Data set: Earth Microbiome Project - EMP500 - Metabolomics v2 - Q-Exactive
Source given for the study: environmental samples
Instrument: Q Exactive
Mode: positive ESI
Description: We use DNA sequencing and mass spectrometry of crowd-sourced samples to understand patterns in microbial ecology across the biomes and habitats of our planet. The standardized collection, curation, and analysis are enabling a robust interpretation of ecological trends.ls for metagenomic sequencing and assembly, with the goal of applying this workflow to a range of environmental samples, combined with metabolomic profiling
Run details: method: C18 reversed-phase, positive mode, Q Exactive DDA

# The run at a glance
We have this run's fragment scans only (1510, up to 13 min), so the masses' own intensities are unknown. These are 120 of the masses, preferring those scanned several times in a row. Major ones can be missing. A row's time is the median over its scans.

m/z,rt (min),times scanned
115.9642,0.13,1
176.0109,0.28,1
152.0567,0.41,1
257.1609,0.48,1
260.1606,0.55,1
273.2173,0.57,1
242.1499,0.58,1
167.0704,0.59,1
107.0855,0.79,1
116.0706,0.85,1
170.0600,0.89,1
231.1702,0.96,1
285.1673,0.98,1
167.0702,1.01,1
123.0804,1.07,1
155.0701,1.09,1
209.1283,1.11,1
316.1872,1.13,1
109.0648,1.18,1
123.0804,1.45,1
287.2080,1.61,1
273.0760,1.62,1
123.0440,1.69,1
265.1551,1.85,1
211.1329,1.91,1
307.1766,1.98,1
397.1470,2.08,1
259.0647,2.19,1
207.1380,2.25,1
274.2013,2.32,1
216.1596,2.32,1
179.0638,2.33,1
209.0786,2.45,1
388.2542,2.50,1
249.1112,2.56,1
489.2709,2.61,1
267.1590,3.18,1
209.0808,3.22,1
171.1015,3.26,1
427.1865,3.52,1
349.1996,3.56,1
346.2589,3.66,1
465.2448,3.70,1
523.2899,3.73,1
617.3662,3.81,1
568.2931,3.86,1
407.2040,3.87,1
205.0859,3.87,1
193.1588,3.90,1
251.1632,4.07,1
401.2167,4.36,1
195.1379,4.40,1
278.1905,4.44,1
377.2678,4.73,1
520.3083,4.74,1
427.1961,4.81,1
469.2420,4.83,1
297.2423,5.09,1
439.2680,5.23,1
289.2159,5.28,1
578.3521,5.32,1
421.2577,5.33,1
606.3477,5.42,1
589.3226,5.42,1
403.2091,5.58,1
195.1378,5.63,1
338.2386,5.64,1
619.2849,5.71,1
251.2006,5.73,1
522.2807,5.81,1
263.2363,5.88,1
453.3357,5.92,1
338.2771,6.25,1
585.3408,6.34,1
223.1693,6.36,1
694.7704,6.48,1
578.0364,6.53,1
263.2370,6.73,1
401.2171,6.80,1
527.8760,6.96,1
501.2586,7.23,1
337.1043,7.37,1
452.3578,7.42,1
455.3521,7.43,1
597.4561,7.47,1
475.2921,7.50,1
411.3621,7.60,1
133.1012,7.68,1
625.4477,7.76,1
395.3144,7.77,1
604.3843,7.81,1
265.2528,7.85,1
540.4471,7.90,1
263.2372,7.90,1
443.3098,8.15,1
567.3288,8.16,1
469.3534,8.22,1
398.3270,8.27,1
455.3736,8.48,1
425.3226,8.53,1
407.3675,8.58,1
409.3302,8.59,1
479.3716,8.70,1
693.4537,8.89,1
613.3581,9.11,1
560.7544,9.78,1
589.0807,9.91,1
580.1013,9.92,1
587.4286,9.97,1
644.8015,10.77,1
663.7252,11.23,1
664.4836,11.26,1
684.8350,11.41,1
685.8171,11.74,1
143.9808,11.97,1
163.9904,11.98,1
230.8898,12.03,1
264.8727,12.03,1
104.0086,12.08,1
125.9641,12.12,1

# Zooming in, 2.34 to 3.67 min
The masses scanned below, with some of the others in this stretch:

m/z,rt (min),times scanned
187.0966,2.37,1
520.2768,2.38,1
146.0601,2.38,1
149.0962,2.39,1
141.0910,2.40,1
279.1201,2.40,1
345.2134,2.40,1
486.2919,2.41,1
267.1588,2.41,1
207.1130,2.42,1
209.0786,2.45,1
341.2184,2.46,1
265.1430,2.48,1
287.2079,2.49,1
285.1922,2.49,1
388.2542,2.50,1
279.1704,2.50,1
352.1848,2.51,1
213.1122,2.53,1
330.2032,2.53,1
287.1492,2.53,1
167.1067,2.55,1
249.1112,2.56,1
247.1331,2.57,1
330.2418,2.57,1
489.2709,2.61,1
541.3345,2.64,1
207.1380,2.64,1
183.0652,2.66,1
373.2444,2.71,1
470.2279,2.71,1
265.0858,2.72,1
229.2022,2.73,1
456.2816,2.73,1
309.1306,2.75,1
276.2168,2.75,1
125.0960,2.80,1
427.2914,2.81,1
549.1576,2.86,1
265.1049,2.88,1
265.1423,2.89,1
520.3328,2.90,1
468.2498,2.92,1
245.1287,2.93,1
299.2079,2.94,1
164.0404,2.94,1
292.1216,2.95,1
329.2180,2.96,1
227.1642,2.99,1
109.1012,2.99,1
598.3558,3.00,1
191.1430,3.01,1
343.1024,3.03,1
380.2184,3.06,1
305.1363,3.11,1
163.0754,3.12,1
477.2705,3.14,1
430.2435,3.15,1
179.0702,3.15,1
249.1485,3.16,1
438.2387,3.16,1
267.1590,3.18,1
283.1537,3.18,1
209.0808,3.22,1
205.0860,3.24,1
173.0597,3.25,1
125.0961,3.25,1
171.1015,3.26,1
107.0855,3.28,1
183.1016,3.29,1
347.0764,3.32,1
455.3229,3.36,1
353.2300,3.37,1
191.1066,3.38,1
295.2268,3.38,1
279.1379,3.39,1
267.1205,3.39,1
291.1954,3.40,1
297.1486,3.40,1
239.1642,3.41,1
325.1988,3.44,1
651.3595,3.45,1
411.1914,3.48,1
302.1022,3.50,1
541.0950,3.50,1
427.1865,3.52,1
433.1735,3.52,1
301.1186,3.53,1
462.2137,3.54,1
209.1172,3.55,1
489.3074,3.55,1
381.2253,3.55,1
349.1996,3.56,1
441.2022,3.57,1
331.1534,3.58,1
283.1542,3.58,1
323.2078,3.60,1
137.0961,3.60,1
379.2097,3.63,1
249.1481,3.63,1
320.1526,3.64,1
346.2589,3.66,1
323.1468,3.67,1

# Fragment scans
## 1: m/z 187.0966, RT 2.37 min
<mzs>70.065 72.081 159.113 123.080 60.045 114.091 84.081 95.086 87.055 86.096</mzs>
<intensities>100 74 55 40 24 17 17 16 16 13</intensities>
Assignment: Losses from the precursor: CH2O2 + H2O to 123.080. Small ions: 123.080 C8H11O+, 114.091 C6H12NO+, 95.086 C7H11+, 84.081 C5H10N+, 70.065 C4H8N+.

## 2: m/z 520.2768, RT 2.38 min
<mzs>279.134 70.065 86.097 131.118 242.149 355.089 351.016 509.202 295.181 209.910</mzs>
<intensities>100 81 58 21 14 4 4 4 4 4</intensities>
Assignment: Fragment formulas: 279.134 C14H19N2O4+, 242.149 C11H20N3O3+, 131.118 C6H15N2O+, 86.097 C5H12N+, 70.065 C4H8N+. Ion C25H38N5O7+, likely [M+H]+ of C25H37N5O7; structure open. (p = 0.94).
Possible structures for C25H37N5O7 [M+H]+ (probability): CC(C)CC(N)C(=O)NC(CCC(N)=O)C(=O)N1CCCC1C(=O)NC(Cc1ccc(O)cc1)C(=O)O (in silico): 0.17; none of these: 0.83

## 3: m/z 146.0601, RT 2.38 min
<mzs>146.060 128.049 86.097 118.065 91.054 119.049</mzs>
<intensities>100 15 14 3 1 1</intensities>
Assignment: Fragment formulas: 128.049 C9H6N+, 118.065 C8H8N+. Ion formula C9H8NO+; adduct and structure open. (p = 1.00) Class: Indoles and derivatives.

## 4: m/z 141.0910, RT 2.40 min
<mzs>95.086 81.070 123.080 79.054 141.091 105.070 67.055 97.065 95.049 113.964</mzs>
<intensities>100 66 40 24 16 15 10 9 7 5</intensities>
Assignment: Peaks explained: 95.086 C7H11+, 81.070 C6H9+. Level 3: related to the [M+H]+ ion of Terrein, CCCC1CC(=O)C(=O)C1=O, with +H2 -O (-13.9793 Da). Likely C8H12O2, observed as [M+H]+. Likely change: a carbonyl reduced to CH2. The formula is firmer than the structure.

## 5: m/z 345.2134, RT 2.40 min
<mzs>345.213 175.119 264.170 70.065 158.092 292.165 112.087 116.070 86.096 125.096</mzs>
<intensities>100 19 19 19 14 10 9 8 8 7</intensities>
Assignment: Fragments: 264.170 C14H22N3O2+, 175.119 C6H15N4O2+, 158.092 C6H12N3O2+, 70.065 C4H8N+. Ion C15H29N4O5+, likely [M+H]+ of C15H28N4O5; structure open. (p = 0.96). Class: Carboxylic acids and derivatives.
Possible structures for C15H28N4O5 [M+H]+ (probability): N=C(N)NCCCC(NC(=O)CCCCCCCC(=O)O)C(=O)O (in silico): 0.18; none of these: 0.82

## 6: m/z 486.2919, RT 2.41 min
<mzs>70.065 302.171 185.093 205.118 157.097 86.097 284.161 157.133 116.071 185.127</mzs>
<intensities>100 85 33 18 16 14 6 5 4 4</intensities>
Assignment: Fragment formulas: 302.171 C13H24N3O5+, 185.093 C8H13N2O3+, 70.065 C4H8N+. Best ion formula, uncertain: C22H40N5O7+. (p = 0.80)

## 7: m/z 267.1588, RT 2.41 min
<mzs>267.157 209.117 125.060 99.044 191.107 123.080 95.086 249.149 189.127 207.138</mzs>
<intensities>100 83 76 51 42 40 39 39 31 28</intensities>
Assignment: Fragment formulas: 209.117 C12H17O3+, 125.060 C7H9O2+, 99.044 C5H7O2+. Level 4: C15H23O4+.

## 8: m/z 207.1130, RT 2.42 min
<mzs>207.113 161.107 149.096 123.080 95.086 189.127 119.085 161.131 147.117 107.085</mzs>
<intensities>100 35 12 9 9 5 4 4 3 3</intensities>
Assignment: Peaks explained: 161.107 C10H13N2+, 149.096 C10H13O+, 123.080 C8H11O+, 95.086 C7H11+. Ion C11H15N2O2+, likely [M+H]+ of C11H14N2O2; structure open. (p = 0.92)

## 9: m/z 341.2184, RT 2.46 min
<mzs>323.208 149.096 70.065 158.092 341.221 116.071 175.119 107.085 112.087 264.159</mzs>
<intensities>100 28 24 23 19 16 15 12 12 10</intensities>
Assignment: Peaks explained: 323.208 C16H27N4O3+, 158.092 C6H12N3O2+, 149.096 C10H13O+, 70.065 C4H8N+. Ion C16H29N4O4+, likely [M+H]+ of C16H28N4O4; structure open. (p = 0.94) Class: Carboxylic acids and derivatives.

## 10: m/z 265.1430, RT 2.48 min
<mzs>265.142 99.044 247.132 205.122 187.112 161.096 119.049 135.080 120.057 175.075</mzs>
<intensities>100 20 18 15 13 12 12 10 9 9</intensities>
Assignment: Assigned product ions: 247.132 C15H19O3+, 205.122 C13H17O2+, 187.112 C13H15O+, 99.044 C5H7O2+. Formula only (level 4): ion C15H21O4+; adduct uncertain.

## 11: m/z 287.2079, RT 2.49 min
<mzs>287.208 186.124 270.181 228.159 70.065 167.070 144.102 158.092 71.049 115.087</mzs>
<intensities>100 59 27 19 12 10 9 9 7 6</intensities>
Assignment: Assigned ions: 270.181 C13H24N3O3+, 228.159 C12H22NO3+, 186.124 C8H16N3O2+, 70.065 C4H8N+. Ion C13H27N4O3+, likely [M+H]+ of C13H26N4O3; structure open. (p = 0.91).
Possible structures for C13H26N4O3 [M+H]+ (probability): CCCCC(=O)NC(CCCN=C(N)N)C(=O)OCC (in silico): 0.14; CCCCCCC(=O)NC(CCCNC(=N)N)C(=O)O (in silico): 0.03; none of these: 0.83

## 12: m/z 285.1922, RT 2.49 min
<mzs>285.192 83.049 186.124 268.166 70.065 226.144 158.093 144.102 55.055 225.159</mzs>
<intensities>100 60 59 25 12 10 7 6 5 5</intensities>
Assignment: Fragments: 268.166 C13H22N3O3+, 226.144 C12H20NO3+, 186.124 C8H16N3O2+, 158.093 C6H12N3O2+, 83.049 C5H7O+, 70.065 C4H8N+. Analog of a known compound (CCC=CC(=O)NC(CCCNC(=N)N)C(=O)O); mass difference +28.0313, +C2H4. Ion C13H25N4O3+, neutral C13H24N4O3. The scaffold is a hypothesis.

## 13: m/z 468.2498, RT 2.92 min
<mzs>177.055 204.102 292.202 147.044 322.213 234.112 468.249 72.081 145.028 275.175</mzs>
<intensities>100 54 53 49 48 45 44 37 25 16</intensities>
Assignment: Assigned product ions: 292.202 C16H26N3O2+, 204.102 C12H14NO2+, 177.055 C10H9O3+. Ion C26H34N3O5+, likely [M+H]+ of C26H33N3O5; structure open. (p = 0.96).
Possible structures for C26H33N3O5 [M+H]+ (probability): COc1cc(C=CC(=O)NCCCN(CCCCN)C(=O)C=Cc2ccc(O)cc2)ccc1O: 0.22; COc1cc(C=CC(=O)N(CCCCN)CCCNC(=O)C=Cc2ccc(O)cc2)ccc1O: 0.21; COc1cc(C=CC(=O)N(CCCN)CCCCNC(=O)C=Cc2ccc(O)cc2)ccc1O: 0.05; COc1cc(C=CC(=O)NCCCCNCCCNC(=O)C=Cc2ccc(O)cc2)ccc1O: 0.03; none of these: 0.49

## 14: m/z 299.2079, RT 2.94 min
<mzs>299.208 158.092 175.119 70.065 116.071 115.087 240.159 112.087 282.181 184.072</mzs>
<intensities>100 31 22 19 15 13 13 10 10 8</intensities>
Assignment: Fragments: 175.119 C6H15N4O2+, 158.092 C6H12N3O2+, 70.065 C4H8N+. Ion C14H27N4O3+, likely [M+H]+ of C14H26N4O3; structure open. (p = 0.85)

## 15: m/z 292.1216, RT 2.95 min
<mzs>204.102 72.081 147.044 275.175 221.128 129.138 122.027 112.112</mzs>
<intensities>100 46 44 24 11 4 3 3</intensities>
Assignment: Ion C12H22NO5S+, likely [M+H]+ of C12H21NO5S; structure open. (p = 0.83) Class: Carboxylic acids and derivatives. A better scan would help confirm this.

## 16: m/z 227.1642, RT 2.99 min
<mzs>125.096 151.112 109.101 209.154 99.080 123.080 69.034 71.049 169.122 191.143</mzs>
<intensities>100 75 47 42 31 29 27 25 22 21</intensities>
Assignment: Losses from the precursor: H2O to 209.154, 2 H2O to 191.143. Small ions: 151.112 C10H15O+, 125.096 C8H13O+, 123.080 C8H11O+, 109.101 C8H13+, 99.080 C6H11O+.

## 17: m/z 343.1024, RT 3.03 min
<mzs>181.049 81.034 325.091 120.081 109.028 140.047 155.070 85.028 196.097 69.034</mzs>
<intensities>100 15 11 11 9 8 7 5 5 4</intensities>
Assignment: Losses from the precursor: H2O to 325.091, C6H10O5 to 181.049. Small ions: 155.070 C8H11O3+, 120.081 C8H10N+, 109.028 C6H5O2+, 85.028 C4H5O2+, 81.034 C5H5O+. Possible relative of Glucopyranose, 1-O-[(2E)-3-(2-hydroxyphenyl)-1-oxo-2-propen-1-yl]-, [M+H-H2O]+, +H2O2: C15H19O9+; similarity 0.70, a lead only.

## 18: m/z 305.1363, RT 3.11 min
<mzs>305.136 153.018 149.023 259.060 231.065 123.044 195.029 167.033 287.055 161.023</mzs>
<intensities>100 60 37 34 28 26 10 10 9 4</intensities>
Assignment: Best ion formula, uncertain: C15H22NaO5+. This ion alone may not settle the call. (p = 0.72)

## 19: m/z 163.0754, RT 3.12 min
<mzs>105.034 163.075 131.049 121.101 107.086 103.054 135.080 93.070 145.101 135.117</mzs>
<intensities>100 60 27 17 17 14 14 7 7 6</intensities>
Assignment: Fragment formulas: 131.049 C9H7O+, 105.034 C7H5O+. Ion formula C10H11O2+; adduct and structure open. (p = 1.00)

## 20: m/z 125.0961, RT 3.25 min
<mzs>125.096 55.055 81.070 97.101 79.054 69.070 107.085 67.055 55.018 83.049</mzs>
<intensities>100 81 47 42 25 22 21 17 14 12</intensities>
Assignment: Peaks explained: 97.101 C7H13+, 81.070 C6H9+, 79.054 C6H7+, 55.055 C4H7+. Ion formula C8H13O+; adduct and structure open. (p = 1.00)

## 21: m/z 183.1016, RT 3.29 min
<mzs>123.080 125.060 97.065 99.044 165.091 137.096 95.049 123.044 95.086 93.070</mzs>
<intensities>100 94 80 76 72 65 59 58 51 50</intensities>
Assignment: Ion formula C10H15O3+; adduct and structure open. (p = 1.00)

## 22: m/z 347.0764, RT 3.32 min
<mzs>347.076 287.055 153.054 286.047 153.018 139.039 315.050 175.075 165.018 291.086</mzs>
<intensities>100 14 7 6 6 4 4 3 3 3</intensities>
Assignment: Losses from the precursor: CH4O to 315.050, C2H4O2 to 287.055. Small ions: 153.054 C8H9O3+, 139.039 C7H7O3+.

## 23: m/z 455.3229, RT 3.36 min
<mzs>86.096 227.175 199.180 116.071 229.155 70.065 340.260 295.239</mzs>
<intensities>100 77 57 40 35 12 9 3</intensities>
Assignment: Fragments: 229.155 C11H21N2O3+, 227.175 C12H23N2O2+, 199.180 C11H23N2O+, 116.071 C5H10NO2+, 86.096 C5H12N+, 70.065 C4H8N+. Ion C23H43N4O5+, likely [M+H]+ of C23H42N4O5; structure open. (p = 1.00) Class: Polypeptides.

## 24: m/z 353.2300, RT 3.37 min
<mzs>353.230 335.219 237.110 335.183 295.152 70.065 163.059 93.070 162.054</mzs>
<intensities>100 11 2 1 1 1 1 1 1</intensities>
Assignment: Ion C18H34NaO5+, likely [M+Na]+ of C18H34O5; structure open. (p = 0.97)

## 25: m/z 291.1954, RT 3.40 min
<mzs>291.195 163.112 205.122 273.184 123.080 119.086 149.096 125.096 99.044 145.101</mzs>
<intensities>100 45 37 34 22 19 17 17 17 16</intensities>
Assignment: Assigned ions: 205.122 C13H17O2+, 163.112 C11H15O+. Level 3: related to the [M+H]+ ion of Isopetasol, CC(C)=C1CC2(C)C(=CC1=O)CCC(O)C2C, with +C3H4O (+56.0262 Da). That gives C18H26O3 ([M+H]+). Treat the relationship as a lead only.

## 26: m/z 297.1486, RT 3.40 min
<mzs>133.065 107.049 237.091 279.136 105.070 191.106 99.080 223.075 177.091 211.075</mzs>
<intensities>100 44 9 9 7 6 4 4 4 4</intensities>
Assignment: Ion formula C19H21O3+; adduct and structure open. (p = 1.00)

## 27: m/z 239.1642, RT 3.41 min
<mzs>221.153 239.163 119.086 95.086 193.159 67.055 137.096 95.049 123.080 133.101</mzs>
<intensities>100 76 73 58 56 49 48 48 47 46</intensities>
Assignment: Assigned product ions: 221.153 C14H21O2+, 193.159 C13H21O+, 137.096 C9H13O+, 119.086 C9H11+, 95.086 C7H11+, 67.055 C5H7+. Ion formula C14H23O3+; adduct and structure open. (p = 1.00)

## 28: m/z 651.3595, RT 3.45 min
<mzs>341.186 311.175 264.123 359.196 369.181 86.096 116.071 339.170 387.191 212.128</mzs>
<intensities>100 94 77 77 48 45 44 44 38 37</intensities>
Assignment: Peaks explained: 359.196 C20H27N2O4+, 341.186 C20H25N2O3+, 311.175 C19H23N2O2+, 264.123 C14H18NO4+. Best ion formula, uncertain: C32H51N4O10+. (p = 0.64)

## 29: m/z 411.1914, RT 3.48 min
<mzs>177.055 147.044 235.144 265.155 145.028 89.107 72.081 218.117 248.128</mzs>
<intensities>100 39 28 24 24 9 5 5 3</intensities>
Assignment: Assigned ions: 177.055 C10H9O3+, 147.044 C9H7O2+. Likely COc1cc(C=CC(=O)NCCCCNC(=O)C=Cc2ccc(O)cc2)ccc1O (C23H26N2O5, [M+H]+). (p = 0.73).
Possible structures for C23H26N2O5 [M+H]+ (probability): COc1cc(C=CC(=O)NCCCCNC(=O)C=Cc2ccc(O)cc2)ccc1O: 0.73; Coumaroyl feruloylputrescine, COc1cc(C=CC(=O)N(CCCCN)C(=O)C=Cc2ccc(O)cc2)ccc1O: 0.04; none of these: 0.23

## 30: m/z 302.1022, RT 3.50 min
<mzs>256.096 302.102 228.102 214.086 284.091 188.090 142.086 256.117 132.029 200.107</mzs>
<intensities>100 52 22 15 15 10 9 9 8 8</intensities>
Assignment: Fragments: 284.091 C16H14NO4+, 256.096 C15H14NO3+, 228.102 C14H14NO2+, 214.086 C13H12NO2+, 200.107 C13H14NO+, 132.029 C4H6NO4+. Ion formula C16H16NO5+; adduct and structure open. (p = 0.99)

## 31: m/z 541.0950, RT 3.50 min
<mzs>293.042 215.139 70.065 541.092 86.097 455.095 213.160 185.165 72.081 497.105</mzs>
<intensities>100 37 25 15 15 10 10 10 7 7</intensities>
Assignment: Small ions: 86.097 C5H12N+, 72.081 C4H10N+, 70.065 C4H8N+.

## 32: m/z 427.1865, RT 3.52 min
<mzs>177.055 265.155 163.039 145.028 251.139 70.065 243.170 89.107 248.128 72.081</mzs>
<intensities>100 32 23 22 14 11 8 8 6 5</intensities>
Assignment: Assigned product ions: 265.155 C14H21N2O3+, 177.055 C10H9O3+, 163.039 C9H7O3+, 145.028 C9H5O2+. Ion C23H27N2O6+, likely [M+H]+ of C23H26N2O6; structure open. (p = 0.99). Class: Phenols.
Possible structures for C23H26N2O6 [M+H]+ (probability): COc1cc(C=CC(=O)NCCCCNC(=O)C=Cc2ccc(O)c(O)c2)ccc1O (in silico): 0.20; none of these: 0.80

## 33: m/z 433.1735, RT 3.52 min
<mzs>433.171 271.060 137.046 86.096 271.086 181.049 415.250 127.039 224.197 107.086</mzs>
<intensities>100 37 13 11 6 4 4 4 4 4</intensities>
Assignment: Comes out with scan 29, and the two masses fit one molecule, C23H26N2O5, as [M+H]+ there and [M+Na]+ here. So this ion is probably C23H26N2NaO5+.

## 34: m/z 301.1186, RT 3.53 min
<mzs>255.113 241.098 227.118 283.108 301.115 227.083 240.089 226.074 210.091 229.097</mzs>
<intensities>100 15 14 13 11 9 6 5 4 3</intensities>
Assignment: Fragments: 255.113 C15H15N2O2+, 241.098 C14H13N2O2+, 227.118 C14H15N2O+. Ion C16H17N2O4+, likely [M+H]+ of C16H16N2O4; structure open. (p = 0.82).
Possible structures for C16H16N2O4 [M+H]+ (probability): C=CC1=C(C)C(=CC2=C(C)C(=CCC(=O)O)C(=O)N2)NC1=O (in silico): 0.05; C=CC1=C(C)C(=O)NC1=CC1=C(C)C(=CCC(=O)O)C(=O)N1 (in silico): 0.05; none of these: 0.90

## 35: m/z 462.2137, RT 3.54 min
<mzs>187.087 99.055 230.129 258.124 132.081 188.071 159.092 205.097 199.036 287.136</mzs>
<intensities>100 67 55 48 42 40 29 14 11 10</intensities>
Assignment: Fragment formulas: 258.124 C14H16N3O2+, 230.129 C13H16N3O+, 187.087 C11H11N2O+, 99.055 C4H7N2O+. Likely CC(N)C(=O)NC(Cc1c[nH]c2ccccc12)C(=O)NC(Cc1c[nH]c2ccccc12)C(=O)O or a close isomer (C25H27N5O4, [M+H]+). (p = 0.71) Class: Polypeptides.

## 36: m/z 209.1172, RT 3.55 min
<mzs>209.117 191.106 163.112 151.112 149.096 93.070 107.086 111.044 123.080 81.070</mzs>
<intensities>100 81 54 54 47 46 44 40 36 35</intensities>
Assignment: Ion formula C12H17O3+; adduct and structure open. (p = 1.00)

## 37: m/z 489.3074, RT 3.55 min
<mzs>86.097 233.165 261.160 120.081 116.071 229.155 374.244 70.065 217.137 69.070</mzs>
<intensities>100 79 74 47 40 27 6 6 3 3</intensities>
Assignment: Assigned product ions: 261.160 C15H21N2O2+, 233.165 C14H21N2O+, 229.155 C11H21N2O3+, 120.081 C8H10N+, 116.071 C5H10NO2+, 86.097 C5H12N+. Ion C26H41N4O5+, likely [M+H]+ of C26H40N4O5; structure open. (p = 1.00). Class: Polypeptides.
Possible structures for C26H40N4O5 [M+H]+ (probability): CCC(C)C(N)C(=O)NC(Cc1ccccc1)C(=O)NC(C(=O)N1CCCC1C(=O)O)C(C)CC (in silico): 0.09; CCC(C)C(N)C(=O)NC(Cc1ccccc1)C(=O)NC(CC(C)C)C(=O)N1CCCC1C(=O)O (in silico): 0.03; CCC(C)C(NC(=O)C(Cc1ccccc1)NC(=O)C(N)CC(C)C)C(=O)N1CCCC1C(=O)O (in silico): 0.03; none of these: 0.85

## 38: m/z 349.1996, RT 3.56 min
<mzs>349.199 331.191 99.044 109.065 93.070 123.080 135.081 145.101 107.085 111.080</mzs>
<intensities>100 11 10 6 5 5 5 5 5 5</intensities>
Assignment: Peaks explained: 331.191 C20H27O4+, 99.044 C5H7O2+. Level 4: C20H29O5+.

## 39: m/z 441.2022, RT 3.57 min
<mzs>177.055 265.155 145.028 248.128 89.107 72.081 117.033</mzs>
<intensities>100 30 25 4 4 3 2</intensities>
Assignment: Neutral losses: C10H8O3 (a feruloyl unit) to 265.155. Characteristic ions: 177.055 feruloyl acylium. C24H28N2O6, [M+H]+: Diferuloyl putrescine or an isomer (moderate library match). COc1cc(C=CC(=O)NCCCCNC(=O)C=Cc2ccc(O)c(OC)c2)ccc1O. (Benzenoids > Phenols)

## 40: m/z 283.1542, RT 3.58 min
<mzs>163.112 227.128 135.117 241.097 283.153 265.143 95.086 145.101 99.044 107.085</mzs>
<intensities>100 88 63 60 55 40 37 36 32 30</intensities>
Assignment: Peaks explained: 265.143 C15H21O4+, 227.128 C12H19O4+, 163.112 C11H15O+, 145.101 C11H13+, 135.117 C10H15+, 95.086 C7H11+. Ion formula C15H23O5+; adduct and structure open. (p = 1.00)

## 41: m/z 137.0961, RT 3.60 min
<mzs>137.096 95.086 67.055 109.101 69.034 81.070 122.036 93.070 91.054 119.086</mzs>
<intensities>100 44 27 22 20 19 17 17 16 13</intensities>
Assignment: Assigned product ions: 95.086 C7H11+, 67.055 C5H7+. Ion formula C9H13O+; adduct and structure open. (p = 1.00)

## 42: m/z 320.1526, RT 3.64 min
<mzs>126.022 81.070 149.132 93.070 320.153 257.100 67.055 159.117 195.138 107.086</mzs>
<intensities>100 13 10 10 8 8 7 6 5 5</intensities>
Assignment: Assigned product ions: 149.132 C11H17+, 126.022 C2H8NO3S+, 93.070 C7H9+, 81.070 C6H9+. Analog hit: FA 11:1 amide of taurine | [M+H]+ | delta +27.9949 | +CO. Ion C14H26NO5S+, neutral C14H25NO5S. The formula is firmer than the structure.

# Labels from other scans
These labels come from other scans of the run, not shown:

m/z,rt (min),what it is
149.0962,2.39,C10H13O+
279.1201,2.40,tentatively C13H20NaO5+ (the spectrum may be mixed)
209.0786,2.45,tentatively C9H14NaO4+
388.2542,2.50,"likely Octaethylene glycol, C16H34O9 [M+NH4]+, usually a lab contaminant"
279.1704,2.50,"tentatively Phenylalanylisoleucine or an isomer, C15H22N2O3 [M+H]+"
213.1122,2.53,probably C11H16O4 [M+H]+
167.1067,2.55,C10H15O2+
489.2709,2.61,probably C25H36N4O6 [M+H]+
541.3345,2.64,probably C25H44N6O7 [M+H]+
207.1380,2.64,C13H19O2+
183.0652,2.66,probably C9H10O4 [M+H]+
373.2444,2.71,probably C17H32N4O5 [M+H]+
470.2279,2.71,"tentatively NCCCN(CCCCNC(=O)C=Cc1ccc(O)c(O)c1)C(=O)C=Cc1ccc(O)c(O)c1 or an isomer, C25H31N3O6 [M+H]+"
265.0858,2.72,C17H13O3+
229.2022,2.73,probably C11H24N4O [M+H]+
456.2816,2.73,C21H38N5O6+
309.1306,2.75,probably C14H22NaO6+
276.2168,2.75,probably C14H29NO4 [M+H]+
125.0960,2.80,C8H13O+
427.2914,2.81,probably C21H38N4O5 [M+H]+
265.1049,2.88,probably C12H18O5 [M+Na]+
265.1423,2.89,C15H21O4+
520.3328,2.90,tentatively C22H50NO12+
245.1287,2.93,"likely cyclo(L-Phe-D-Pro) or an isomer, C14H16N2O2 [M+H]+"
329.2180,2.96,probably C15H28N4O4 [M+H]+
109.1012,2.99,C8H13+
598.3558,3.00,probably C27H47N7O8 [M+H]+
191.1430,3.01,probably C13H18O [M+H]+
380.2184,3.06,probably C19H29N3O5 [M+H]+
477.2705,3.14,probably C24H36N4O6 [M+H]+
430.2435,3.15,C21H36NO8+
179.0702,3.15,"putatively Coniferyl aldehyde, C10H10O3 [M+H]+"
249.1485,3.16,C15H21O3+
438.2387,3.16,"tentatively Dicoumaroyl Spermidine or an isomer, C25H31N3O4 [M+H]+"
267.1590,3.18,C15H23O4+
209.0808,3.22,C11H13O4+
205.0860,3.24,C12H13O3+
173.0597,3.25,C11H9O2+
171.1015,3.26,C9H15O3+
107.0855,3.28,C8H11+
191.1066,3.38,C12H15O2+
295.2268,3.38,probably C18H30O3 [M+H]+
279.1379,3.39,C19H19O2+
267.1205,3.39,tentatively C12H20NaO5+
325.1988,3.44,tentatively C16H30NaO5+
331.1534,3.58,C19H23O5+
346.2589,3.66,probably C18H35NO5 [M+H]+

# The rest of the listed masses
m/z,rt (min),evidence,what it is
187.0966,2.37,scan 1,not assigned
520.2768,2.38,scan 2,probably C25H37N5O7 [M+H]+
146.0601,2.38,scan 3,C9H8NO+
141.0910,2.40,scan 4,probably C8H12O2 [M+H]+
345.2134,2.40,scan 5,probably C15H28N4O5 [M+H]+
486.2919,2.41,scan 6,tentatively C22H40N5O7+
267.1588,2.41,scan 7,C15H23O4+
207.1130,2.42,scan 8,probably C11H14N2O2 [M+H]+
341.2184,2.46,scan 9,probably C16H28N4O4 [M+H]+
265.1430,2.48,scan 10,C15H21O4+
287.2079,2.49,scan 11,probably C13H26N4O3 [M+H]+
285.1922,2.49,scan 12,C13H25N4O3+
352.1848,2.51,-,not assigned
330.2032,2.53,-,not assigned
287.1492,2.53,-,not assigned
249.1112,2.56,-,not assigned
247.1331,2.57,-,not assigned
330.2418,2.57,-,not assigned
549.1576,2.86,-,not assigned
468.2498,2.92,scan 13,probably C26H33N3O5 [M+H]+
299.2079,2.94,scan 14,probably C14H26N4O3 [M+H]+
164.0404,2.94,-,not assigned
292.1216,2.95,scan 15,probably C12H21NO5S [M+H]+
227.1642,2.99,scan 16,not assigned
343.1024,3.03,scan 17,not assigned
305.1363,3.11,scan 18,tentatively C15H22NaO5+
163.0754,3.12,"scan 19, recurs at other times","C10H11O2+ (perhaps background, or a peak's tail)"
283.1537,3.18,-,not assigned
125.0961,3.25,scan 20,C8H13O+
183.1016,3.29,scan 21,C10H15O3+
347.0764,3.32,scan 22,not assigned
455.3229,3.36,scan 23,probably C23H42N4O5 [M+H]+
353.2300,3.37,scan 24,probably C18H34O5 [M+Na]+
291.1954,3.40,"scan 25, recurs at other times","probably C18H26O3 [M+H]+ (perhaps background, or a peak's tail)"
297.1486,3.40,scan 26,C19H21O3+
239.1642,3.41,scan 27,C14H23O3+
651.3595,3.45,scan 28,tentatively C32H51N4O10+
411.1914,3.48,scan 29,"likely COc1cc(C=CC(=O)NCCCCNC(=O)C=Cc2ccc(O)cc2)ccc1O, C23H26N2O5 [M+H]+"
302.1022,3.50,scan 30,C16H16NO5+
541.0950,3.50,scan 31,not assigned
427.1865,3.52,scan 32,probably C23H26N2O6 [M+H]+
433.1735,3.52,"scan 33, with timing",probably [M+Na]+ of the molecule that gives 411.1914 (C23H26N2O5)
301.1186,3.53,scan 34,probably C16H16N2O4 [M+H]+
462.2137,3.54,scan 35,"likely CC(N)C(=O)NC(Cc1c[nH]c2ccccc12)C(=O)NC(Cc1c[nH]c2ccccc12)C(=O)O or an isomer, C25H27N5O4 [M+H]+"
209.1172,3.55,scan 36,C12H17O3+
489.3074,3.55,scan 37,probably C26H40N4O5 [M+H]+
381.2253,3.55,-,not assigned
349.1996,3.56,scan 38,C20H29O5+
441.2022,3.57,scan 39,"tentatively Diferuloyl putrescine or an isomer, C24H28N2O6 [M+H]+"
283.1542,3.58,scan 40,C15H23O5+
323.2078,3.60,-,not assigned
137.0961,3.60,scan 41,C9H13O+
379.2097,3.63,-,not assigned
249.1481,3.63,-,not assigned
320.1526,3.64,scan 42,probably C14H25NO5S [M+H]+
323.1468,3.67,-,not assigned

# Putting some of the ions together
- At 3.48 min, 2 masses probably come from one molecule, likely COc1cc(C=CC(=O)NCCCCNC(=O)C=Cc2ccc(O)cc2)ccc1O (C23H26N2O5): 411.1914 [M+H]+ and 433.1735 [M+Na]+.